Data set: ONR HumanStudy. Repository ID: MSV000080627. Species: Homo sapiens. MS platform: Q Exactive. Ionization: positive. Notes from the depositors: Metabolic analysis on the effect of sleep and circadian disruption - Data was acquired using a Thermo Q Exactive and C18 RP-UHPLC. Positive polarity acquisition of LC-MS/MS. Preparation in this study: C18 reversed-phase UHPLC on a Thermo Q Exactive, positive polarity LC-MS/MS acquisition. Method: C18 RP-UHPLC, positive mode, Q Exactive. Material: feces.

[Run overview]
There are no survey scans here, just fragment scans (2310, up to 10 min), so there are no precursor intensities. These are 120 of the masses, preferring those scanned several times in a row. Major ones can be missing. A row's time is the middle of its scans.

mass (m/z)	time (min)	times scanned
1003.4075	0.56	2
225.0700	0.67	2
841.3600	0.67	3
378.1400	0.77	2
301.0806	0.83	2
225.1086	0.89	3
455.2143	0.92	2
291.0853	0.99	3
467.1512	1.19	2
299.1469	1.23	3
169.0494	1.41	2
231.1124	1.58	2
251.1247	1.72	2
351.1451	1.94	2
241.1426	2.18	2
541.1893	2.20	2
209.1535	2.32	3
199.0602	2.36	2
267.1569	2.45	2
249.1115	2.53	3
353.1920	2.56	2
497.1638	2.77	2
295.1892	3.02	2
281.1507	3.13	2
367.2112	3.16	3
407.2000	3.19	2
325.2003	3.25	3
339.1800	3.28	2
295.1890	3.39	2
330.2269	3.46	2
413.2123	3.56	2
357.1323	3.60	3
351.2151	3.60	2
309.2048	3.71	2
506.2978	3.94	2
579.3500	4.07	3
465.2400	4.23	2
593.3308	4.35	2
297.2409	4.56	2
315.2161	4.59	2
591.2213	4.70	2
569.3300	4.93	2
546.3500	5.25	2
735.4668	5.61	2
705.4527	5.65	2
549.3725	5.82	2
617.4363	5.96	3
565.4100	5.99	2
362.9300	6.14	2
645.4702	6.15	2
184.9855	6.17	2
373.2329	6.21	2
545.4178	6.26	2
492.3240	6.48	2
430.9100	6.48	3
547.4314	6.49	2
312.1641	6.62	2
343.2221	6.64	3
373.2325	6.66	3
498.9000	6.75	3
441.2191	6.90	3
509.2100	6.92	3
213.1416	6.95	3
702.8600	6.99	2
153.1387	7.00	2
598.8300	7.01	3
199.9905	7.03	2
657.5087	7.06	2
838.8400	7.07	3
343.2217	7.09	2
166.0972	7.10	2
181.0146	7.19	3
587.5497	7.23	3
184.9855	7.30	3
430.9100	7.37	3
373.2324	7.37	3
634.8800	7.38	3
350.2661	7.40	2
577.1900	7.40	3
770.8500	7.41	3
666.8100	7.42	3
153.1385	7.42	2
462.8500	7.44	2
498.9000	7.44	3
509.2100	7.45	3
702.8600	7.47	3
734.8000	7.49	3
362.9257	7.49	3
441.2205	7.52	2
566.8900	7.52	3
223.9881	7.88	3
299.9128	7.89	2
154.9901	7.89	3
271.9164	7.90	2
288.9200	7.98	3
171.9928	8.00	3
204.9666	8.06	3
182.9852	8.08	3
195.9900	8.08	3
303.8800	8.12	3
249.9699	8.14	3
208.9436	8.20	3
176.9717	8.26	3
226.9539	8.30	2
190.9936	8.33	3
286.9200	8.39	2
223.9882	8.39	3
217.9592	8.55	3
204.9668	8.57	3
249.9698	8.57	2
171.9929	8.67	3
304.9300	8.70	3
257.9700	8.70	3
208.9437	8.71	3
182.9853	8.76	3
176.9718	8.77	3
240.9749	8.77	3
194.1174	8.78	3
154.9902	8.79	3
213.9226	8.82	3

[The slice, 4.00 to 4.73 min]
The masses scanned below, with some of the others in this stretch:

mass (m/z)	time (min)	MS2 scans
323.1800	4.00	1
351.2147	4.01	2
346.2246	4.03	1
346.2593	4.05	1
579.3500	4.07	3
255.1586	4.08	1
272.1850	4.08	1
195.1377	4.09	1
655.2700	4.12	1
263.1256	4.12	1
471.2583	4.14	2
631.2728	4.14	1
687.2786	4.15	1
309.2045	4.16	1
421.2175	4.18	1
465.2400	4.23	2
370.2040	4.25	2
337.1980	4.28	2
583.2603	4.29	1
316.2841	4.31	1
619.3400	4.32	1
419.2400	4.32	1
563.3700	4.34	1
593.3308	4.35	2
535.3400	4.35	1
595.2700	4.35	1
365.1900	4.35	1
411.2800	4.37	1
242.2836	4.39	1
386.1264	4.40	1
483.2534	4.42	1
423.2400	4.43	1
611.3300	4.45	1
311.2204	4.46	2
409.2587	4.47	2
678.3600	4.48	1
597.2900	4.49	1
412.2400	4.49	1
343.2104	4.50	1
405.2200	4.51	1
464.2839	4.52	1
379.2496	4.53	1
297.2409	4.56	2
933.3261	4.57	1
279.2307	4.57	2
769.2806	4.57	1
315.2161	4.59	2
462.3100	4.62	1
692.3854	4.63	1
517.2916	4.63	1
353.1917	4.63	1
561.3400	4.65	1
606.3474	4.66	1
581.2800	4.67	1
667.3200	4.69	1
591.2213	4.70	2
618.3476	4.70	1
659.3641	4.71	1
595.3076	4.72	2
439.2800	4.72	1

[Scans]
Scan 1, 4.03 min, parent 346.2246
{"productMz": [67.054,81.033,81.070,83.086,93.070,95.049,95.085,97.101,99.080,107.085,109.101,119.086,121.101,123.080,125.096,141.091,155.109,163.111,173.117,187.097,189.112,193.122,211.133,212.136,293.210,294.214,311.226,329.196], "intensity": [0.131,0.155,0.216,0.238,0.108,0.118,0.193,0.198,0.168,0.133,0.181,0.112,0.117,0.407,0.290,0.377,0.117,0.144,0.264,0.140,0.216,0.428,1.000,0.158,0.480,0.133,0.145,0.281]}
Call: Ion C17H32NO6+, likely [M+NH4]+ of C17H28O6; structure open. Estimated probability 0.86.
Annotated peaks:
m/z 67.054 C5H7+
m/z 81.033 C5H5O+
m/z 81.070 C6H9+
m/z 83.086 C6H11+
m/z 93.070 C7H9+
m/z 95.049 C6H7O+
m/z 95.085 C7H11+
m/z 97.101 C7H13+
m/z 99.080 C6H11O+
m/z 107.085 C8H11+
m/z 109.101 C8H13+
m/z 119.086 C9H11+
m/z 121.101 C9H13+
m/z 123.080 C8H11O+
m/z 141.091 C8H13O2+
m/z 163.111 C11H15O+
m/z 173.117 C9H17O3+
m/z 187.097 C9H15O4+
m/z 189.112 C9H17O4+
m/z 211.133 C12H19O3+
m/z 329.196 C17H29O6+

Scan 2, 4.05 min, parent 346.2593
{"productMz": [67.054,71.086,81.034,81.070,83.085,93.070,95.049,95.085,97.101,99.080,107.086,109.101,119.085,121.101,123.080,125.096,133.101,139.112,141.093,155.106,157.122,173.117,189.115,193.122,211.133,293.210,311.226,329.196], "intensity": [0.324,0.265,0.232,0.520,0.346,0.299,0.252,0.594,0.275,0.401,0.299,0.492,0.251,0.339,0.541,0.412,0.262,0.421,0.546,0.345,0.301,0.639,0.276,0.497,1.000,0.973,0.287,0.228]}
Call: The ion is C18H36NO5+. Estimated probability 1.00.
Annotated peaks:
m/z 67.054 C5H7+
m/z 71.086 C5H11+
m/z 81.034 C5H5O+
m/z 81.070 C6H9+
m/z 83.085 C6H11+
m/z 93.070 C7H9+
m/z 95.049 C6H7O+
m/z 95.085 C7H11+
m/z 97.101 C7H13+
m/z 99.080 C6H11O+
m/z 107.086 C8H11+
m/z 109.101 C8H13+
m/z 119.085 C9H11+
m/z 121.101 C9H13+
m/z 123.080 C8H11O+
m/z 133.101 C10H13+
m/z 139.112 C9H15O+
m/z 155.106 C9H15O2+
m/z 157.122 C9H17O2+
m/z 173.117 C9H17O3+
m/z 189.115 C12H15NO+•
m/z 293.210 C18H29O3+

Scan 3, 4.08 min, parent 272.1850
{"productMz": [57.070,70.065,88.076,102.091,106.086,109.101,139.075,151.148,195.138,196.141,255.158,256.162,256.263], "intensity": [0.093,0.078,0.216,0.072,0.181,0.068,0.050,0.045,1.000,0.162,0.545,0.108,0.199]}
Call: The ion is C14H26NO4+. Estimated probability 1.00.
Annotated peaks:
m/z 57.070 C4H9+
m/z 109.101 C8H13+
m/z 139.075 C8H11O2+
m/z 151.148 C11H19+
m/z 195.138 C12H19O2+
m/z 255.158 C14H23O4+

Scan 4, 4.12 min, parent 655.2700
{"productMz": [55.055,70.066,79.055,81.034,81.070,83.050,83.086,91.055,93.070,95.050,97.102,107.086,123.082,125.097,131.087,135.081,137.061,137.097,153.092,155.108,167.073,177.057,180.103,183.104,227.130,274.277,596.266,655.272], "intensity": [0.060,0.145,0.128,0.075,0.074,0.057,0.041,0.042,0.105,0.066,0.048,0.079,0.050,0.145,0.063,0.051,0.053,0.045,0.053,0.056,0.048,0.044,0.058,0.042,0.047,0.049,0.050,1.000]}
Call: By mass alone: 135.081 C9H11O+, 107.086 C8H11+, 97.102 C7H13+, 95.050 C6H7O+, 93.070 C7H9+, 91.055 C7H7+, 83.086 C6H11+, 83.050 C5H7O+, 81.070 C6H9+, 81.034 C5H5O+, 79.055 C6H7+, 70.066 C4H8N+, 55.055 C4H7+. Often a marker: 91.055 (benzyl or tropylium), 70.066 (proline immonium); isomers are possible.

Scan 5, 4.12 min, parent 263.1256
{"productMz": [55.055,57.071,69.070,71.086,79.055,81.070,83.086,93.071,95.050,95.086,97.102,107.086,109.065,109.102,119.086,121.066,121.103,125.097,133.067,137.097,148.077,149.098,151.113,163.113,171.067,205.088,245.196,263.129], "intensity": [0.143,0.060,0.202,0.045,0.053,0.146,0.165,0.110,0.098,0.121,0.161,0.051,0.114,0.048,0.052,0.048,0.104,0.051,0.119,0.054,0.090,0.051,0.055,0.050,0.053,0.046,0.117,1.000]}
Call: By mass alone: 151.113 C10H15O+, 121.066 C8H9O+, 119.086 C9H11+, 109.102 C8H13+, 109.065 C7H9O+, 107.086 C8H11+, 97.102 C7H13+, 95.086 C7H11+, 95.050 C6H7O+, 93.071 C7H9+, 83.086 C6H11+, 81.070 C6H9+, 79.055 C6H7+, 71.086 C5H11+, 69.070 C5H9+, 57.071 C4H9+, 55.055 C4H7+. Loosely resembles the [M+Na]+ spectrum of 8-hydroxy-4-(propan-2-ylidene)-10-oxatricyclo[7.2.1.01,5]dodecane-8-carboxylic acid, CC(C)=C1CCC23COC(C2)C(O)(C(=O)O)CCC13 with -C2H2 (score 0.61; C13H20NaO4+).

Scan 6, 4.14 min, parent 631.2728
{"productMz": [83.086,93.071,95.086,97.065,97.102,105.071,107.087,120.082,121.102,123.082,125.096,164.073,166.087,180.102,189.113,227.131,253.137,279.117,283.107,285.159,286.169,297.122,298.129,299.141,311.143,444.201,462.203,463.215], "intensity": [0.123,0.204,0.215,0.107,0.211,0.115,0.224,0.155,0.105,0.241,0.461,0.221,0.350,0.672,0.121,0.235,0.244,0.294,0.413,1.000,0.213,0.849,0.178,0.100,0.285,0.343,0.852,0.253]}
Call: By mass alone: 120.082 C8H10N+, 107.087 C8H11+, 105.071 C8H9+, 97.102 C7H13+, 97.065 C6H9O+, 95.086 C7H11+, 93.071 C7H9+, 83.086 C6H11+. Often a marker: 120.082 (phenylalanine immonium); isomers are possible.

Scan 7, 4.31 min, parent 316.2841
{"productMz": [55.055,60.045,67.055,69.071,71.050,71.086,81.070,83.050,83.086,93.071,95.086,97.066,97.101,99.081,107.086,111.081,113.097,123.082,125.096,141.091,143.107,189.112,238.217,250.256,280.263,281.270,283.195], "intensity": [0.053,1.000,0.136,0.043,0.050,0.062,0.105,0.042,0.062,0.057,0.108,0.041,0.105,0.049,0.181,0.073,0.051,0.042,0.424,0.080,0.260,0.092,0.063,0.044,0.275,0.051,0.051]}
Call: Ion C18H38NO3+, likely [M+H]+ of C18H37NO3; structure open. Estimated probability 0.71.
Annotated peaks:
m/z 55.055 C4H7+
m/z 60.045 C2H6NO+
m/z 67.055 C5H7+
m/z 69.071 C5H9+
m/z 71.050 C4H7O+
m/z 71.086 C5H11+
m/z 81.070 C6H9+
m/z 83.050 C5H7O+
m/z 83.086 C6H11+
m/z 93.071 C7H9+
m/z 95.086 C7H11+
m/z 97.066 C6H9O+
m/z 97.101 C7H13+
m/z 99.081 C6H11O+
m/z 107.086 C8H11+
m/z 111.081 C7H11O+
m/z 113.097 C7H13O+
m/z 141.091 C8H13O2+
m/z 143.107 C8H15O2+
m/z 238.217 C15H28NO+
m/z 280.263 C18H34NO+

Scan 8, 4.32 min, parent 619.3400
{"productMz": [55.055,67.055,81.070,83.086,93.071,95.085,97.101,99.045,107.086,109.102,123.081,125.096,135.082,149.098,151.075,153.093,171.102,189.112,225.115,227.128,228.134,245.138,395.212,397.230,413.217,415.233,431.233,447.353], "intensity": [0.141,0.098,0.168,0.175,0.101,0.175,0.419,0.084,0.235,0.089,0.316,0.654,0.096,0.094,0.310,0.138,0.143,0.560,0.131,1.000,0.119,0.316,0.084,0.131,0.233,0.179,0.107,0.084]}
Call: By mass alone: 109.102 C8H13+, 107.086 C8H11+, 99.045 C5H7O2+, 97.101 C7H13+, 95.085 C7H11+, 93.071 C7H9+, 83.086 C6H11+, 81.070 C6H9+, 67.055 C5H7+, 55.055 C4H7+.

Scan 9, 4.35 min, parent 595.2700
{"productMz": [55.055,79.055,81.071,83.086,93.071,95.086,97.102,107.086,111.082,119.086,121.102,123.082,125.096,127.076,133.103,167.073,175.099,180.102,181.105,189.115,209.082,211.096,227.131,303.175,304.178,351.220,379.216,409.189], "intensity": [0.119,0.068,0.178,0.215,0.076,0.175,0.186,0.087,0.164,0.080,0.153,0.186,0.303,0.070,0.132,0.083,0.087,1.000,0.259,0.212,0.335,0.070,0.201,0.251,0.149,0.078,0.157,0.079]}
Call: By mass alone: 127.076 C7H11O2+, 119.086 C9H11+, 107.086 C8H11+, 97.102 C7H13+, 95.086 C7H11+, 93.071 C7H9+, 83.086 C6H11+, 81.071 C6H9+, 79.055 C6H7+, 55.055 C4H7+.

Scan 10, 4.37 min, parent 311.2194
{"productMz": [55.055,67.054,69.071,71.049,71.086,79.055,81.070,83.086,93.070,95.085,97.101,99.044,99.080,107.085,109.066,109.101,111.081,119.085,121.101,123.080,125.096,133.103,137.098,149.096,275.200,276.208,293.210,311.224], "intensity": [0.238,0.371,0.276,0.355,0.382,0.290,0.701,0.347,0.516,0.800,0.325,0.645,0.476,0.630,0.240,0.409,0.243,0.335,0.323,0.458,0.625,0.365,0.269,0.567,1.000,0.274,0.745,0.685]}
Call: The ion is C18H31O4+. Estimated probability 1.00.
Annotated peaks:
m/z 55.055 C4H7+
m/z 67.054 C5H7+
m/z 69.071 C5H9+
m/z 71.049 C4H7O+
m/z 71.086 C5H11+
m/z 79.055 C6H7+
m/z 81.070 C6H9+
m/z 83.086 C6H11+
m/z 93.070 C7H9+
m/z 95.085 C7H11+
m/z 97.101 C7H13+
m/z 99.044 C5H7O2+
m/z 99.080 C6H11O+
m/z 107.085 C8H11+
m/z 109.101 C8H13+
m/z 111.081 C7H11O+
m/z 119.085 C9H11+
m/z 121.101 C9H13+
m/z 123.080 C8H11O+
m/z 149.096 C10H13O+
m/z 275.200 C18H27O2+
m/z 276.208 C18H28O2+•
m/z 293.210 C18H29O3+
m/z 311.224 C18H31O4+ (precursor)

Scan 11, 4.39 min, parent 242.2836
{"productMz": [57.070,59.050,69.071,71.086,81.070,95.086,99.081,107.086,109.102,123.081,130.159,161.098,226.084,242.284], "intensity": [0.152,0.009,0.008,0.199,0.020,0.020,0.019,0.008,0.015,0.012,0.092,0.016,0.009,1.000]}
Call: The ion is C16H36N+. Estimated probability 1.00. Class: Organonitrogen compounds.
Annotated peaks:
m/z 57.070 C4H9+
m/z 69.071 C5H9+
m/z 71.086 C5H11+
m/z 130.159 C8H20N+
m/z 242.284 C16H36N+ (precursor)

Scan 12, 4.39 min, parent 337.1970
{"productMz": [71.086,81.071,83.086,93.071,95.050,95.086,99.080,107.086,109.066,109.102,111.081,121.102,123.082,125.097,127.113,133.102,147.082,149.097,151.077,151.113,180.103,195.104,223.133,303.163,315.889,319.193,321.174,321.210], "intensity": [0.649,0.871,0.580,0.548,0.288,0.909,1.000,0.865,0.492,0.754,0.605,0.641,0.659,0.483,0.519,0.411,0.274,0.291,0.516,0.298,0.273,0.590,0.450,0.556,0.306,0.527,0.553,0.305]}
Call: By mass alone: 151.113 C10H15O+, 133.102 C10H13+, 111.081 C7H11O+, 109.102 C8H13+, 109.066 C7H9O+, 107.086 C8H11+, 95.086 C7H11+, 95.050 C6H7O+, 93.071 C7H9+, 83.086 C6H11+, 81.071 C6H9+, 71.086 C5H11+.

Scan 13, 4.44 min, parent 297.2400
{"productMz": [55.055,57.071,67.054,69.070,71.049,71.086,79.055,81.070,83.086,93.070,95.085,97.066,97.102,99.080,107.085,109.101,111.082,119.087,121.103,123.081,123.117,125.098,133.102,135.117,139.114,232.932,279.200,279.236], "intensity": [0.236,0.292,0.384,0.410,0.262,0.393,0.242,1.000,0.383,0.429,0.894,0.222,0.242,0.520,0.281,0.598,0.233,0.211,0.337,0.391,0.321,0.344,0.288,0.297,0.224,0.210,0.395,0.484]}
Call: The ion is C18H33O3+. Estimated probability 0.99.
Annotated peaks:
m/z 55.055 C4H7+
m/z 57.071 C4H9+
m/z 67.054 C5H7+
m/z 69.070 C5H9+
m/z 71.049 C4H7O+
m/z 71.086 C5H11+
m/z 79.055 C6H7+
m/z 81.070 C6H9+
m/z 83.086 C6H11+
m/z 93.070 C7H9+
m/z 95.085 C7H11+
m/z 97.066 C6H9O+
m/z 97.102 C7H13+
m/z 99.080 C6H11O+
m/z 107.085 C8H11+
m/z 109.101 C8H13+
m/z 123.081 C8H11O+
m/z 123.117 C9H15+
m/z 133.102 C10H13+
m/z 135.117 C10H15+

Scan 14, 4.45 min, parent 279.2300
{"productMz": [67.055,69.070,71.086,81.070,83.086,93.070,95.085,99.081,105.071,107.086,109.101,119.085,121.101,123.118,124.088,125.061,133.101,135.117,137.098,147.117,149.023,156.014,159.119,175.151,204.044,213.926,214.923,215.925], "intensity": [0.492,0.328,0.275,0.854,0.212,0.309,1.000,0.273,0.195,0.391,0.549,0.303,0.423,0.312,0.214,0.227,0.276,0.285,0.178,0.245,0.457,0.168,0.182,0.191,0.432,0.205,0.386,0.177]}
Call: The ion is C18H31O2+. Estimated probability 1.00.
Annotated peaks:
m/z 67.055 C5H7+
m/z 69.070 C5H9+
m/z 71.086 C5H11+
m/z 81.070 C6H9+
m/z 83.086 C6H11+
m/z 93.070 C7H9+
m/z 95.085 C7H11+
m/z 99.081 C6H11O+
m/z 107.086 C8H11+
m/z 109.101 C8H13+
m/z 119.085 C9H11+
m/z 121.101 C9H13+
m/z 133.101 C10H13+
m/z 135.117 C10H15+
m/z 147.117 C11H15+

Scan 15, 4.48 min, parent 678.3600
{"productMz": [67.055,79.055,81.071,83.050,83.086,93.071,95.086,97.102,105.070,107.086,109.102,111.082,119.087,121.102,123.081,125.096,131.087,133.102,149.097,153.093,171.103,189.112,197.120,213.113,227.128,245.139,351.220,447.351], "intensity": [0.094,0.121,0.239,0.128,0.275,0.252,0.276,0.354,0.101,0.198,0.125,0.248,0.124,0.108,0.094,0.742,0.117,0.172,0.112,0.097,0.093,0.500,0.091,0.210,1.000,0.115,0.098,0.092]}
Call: By mass alone: 149.097 C10H13O+, 133.102 C10H13+, 131.087 C10H11+, 123.081 C8H11O+, 121.102 C9H13+, 109.102 C8H13+, 107.086 C8H11+, 105.070 C8H9+, 97.102 C7H13+, 95.086 C7H11+, 93.071 C7H9+, 83.086 C6H11+, 83.050 C5H7O+, 81.071 C6H9+, 79.055 C6H7+, 67.055 C5H7+. Tentative formulas, best first: C32H57NO12P+, score 0.10.

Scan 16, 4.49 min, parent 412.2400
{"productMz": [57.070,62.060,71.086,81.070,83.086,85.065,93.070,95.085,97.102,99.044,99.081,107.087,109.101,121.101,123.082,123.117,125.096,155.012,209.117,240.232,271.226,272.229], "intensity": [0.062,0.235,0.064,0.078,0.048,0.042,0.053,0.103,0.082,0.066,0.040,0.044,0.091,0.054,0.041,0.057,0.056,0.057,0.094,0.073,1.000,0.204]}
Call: By mass alone: 123.117 C9H15+, 121.101 C9H13+, 109.101 C8H13+, 97.102 C7H13+, 95.085 C7H11+, 93.070 C7H9+, 81.070 C6H9+, 71.086 C5H11+, 62.060 C2H8NO+, 57.070 C4H9+.

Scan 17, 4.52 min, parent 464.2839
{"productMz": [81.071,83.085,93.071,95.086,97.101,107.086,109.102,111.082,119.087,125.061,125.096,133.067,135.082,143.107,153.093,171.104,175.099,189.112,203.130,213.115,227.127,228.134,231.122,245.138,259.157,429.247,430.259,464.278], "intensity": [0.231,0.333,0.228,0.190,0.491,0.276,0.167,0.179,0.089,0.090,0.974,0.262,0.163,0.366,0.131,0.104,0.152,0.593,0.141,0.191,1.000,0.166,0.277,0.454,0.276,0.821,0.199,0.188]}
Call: Best ion formula, uncertain: C22H42NO9+.
Annotated peaks:
m/z 81.071 C6H9+
m/z 83.085 C6H11+
m/z 93.071 C7H9+
m/z 95.086 C7H11+
m/z 97.101 C7H13+
m/z 107.086 C8H11+
m/z 109.102 C8H13+
m/z 119.087 C9H11+
m/z 125.061 C7H9O2+
m/z 143.107 C8H15O2+
m/z 171.104 C12H13N+•
m/z 175.099 C11H13NO+•
m/z 189.112 C9H17O4+
m/z 203.130 C13H17NO+•
m/z 213.115 C14H15NO+•
m/z 227.127 C12H19O4+
m/z 231.122 C11H19O5+
m/z 245.138 C12H21O5+
m/z 429.247 C22H37O8+

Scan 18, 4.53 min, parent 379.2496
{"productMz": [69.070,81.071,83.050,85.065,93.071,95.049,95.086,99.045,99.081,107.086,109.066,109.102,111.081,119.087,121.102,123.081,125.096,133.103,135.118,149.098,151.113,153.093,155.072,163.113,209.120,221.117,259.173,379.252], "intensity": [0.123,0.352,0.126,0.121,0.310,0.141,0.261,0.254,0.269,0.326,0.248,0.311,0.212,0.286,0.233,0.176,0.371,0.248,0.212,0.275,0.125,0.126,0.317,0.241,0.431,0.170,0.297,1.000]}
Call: By mass alone: 123.081 C8H11O+, 111.081 C7H11O+, 107.086 C8H11+, 99.081 C6H11O+, 99.045 C5H7O2+, 95.086 C7H11+, 93.071 C7H9+, 85.065 C5H9O+, 83.050 C5H7O+, 81.071 C6H9+, 69.070 C5H9+.

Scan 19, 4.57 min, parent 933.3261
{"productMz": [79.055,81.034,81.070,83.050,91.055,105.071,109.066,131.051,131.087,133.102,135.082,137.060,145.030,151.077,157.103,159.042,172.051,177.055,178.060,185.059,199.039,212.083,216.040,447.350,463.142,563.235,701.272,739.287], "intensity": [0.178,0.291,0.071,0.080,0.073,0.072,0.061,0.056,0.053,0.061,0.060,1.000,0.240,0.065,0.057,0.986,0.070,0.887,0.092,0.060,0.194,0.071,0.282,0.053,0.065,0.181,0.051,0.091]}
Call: Ion C50H54NaO16+, likely [M+Na]+ of C50H54O16; structure open. This ion alone may not settle the call. Estimated probability 0.90.
Annotated peaks:
m/z 79.055 C6H7+
m/z 81.034 C5H5O+
m/z 81.070 C6H9+
m/z 83.050 C5H7O+
m/z 91.055 C7H7+
m/z 105.071 C8H9+
m/z 137.060 C8H9O2+
m/z 159.042 C8H8NaO2+
m/z 177.055 C10H9O3+
m/z 185.059 C12H9O2+
m/z 199.039 C12H7O3+
m/z 216.040 C10H9NaO4+•
m/z 563.235 C25H39O14+

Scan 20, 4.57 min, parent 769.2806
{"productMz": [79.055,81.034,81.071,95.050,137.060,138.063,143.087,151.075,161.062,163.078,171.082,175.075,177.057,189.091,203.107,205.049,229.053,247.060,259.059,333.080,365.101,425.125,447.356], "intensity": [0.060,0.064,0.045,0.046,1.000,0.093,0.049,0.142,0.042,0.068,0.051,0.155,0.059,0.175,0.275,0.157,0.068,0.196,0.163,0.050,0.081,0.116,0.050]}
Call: By mass alone: 81.034 C5H5O+, 79.055 C6H7+.

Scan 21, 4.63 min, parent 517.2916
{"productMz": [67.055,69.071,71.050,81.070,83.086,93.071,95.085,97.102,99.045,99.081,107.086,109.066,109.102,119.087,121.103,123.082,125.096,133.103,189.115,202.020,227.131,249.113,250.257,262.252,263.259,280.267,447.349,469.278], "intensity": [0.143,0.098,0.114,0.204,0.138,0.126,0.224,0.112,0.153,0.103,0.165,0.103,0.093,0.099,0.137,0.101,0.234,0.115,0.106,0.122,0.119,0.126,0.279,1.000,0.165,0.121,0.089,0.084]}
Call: Best ion formula, uncertain: C26H46O8P+. This ion alone may not settle the call.

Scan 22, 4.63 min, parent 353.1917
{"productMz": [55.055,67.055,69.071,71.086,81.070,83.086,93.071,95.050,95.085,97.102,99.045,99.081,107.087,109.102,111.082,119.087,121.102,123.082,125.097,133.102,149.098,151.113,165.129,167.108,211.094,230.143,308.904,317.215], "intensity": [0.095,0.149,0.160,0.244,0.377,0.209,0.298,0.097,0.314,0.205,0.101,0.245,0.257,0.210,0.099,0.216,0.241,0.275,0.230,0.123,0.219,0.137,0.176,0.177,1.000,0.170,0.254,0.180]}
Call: Losses from the precursor: HCl to 317.215. By mass alone: 151.113 C10H15O+, 133.102 C10H13+, 109.102 C8H13+, 107.087 C8H11+, 99.081 C6H11O+, 99.045 C5H7O2+, 97.102 C7H13+, 95.085 C7H11+, 95.050 C6H7O+, 93.071 C7H9+, 83.086 C6H11+, 81.070 C6H9+, 71.086 C5H11+, 69.071 C5H9+, 67.055 C5H7+, 55.055 C4H7+.

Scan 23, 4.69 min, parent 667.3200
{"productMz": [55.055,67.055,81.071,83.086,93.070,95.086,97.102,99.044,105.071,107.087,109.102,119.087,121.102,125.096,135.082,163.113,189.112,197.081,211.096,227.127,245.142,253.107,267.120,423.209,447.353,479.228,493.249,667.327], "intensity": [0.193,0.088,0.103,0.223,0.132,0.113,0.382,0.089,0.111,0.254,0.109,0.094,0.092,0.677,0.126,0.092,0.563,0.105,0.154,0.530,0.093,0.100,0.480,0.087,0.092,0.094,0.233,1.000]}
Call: By mass alone: 121.102 C9H13+, 119.087 C9H11+, 109.102 C8H13+, 105.071 C8H9+, 99.044 C5H7O2+, 97.102 C7H13+, 95.086 C7H11+, 93.070 C7H9+, 83.086 C6H11+, 81.071 C6H9+, 67.055 C5H7+, 55.055 C4H7+.

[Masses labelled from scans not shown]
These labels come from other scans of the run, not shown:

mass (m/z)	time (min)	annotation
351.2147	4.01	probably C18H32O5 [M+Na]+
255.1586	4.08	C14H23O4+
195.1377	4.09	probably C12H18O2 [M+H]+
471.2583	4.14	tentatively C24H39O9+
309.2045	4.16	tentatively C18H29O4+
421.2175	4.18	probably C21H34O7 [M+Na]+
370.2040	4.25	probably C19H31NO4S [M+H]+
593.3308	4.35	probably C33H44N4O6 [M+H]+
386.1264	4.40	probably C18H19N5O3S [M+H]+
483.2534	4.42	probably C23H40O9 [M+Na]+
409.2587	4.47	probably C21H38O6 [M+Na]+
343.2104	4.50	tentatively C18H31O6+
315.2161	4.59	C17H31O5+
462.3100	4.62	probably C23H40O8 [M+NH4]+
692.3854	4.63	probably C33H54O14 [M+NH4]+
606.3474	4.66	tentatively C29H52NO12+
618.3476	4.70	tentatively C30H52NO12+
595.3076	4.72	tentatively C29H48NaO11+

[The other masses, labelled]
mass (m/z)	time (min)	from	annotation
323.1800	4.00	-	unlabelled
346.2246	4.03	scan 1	probably C17H28O6 [M+NH4]+
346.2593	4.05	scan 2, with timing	probably [M+NH4]+ of the molecule that gives 351.2147 (C18H32O5)
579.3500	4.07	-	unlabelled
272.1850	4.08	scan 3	C14H26NO4+
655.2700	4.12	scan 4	unlabelled
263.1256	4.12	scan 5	unlabelled
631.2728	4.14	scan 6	unlabelled
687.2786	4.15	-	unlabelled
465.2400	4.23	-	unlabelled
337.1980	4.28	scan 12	unlabelled
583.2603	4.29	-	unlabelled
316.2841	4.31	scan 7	probably C18H37NO3 [M+H]+
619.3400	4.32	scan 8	unlabelled
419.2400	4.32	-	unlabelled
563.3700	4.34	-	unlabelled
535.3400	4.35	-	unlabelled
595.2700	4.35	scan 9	unlabelled
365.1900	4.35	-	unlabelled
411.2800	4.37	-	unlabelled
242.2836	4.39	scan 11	C16H36N+
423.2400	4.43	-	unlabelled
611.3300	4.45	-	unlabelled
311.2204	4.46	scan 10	C18H31O4+
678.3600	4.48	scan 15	unlabelled
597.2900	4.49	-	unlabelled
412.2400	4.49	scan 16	unlabelled
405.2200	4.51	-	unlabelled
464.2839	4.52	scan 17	tentatively C22H42NO9+
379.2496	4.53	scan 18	unlabelled
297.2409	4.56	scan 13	C18H33O3+
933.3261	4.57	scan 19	probably C50H54O16 [M+Na]+
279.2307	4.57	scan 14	C18H31O2+
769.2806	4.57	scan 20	unlabelled
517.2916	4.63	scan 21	tentatively C26H46O8P+
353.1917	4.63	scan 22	unlabelled
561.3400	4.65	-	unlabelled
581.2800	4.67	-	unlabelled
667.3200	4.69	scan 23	unlabelled
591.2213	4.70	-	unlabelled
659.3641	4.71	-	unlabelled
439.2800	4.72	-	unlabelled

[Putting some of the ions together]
- At 4.01 min, 2 masses probably come from one molecule, C18H32O5: 351.2147 [M+Na]+ and 346.2593 [M+NH4]+.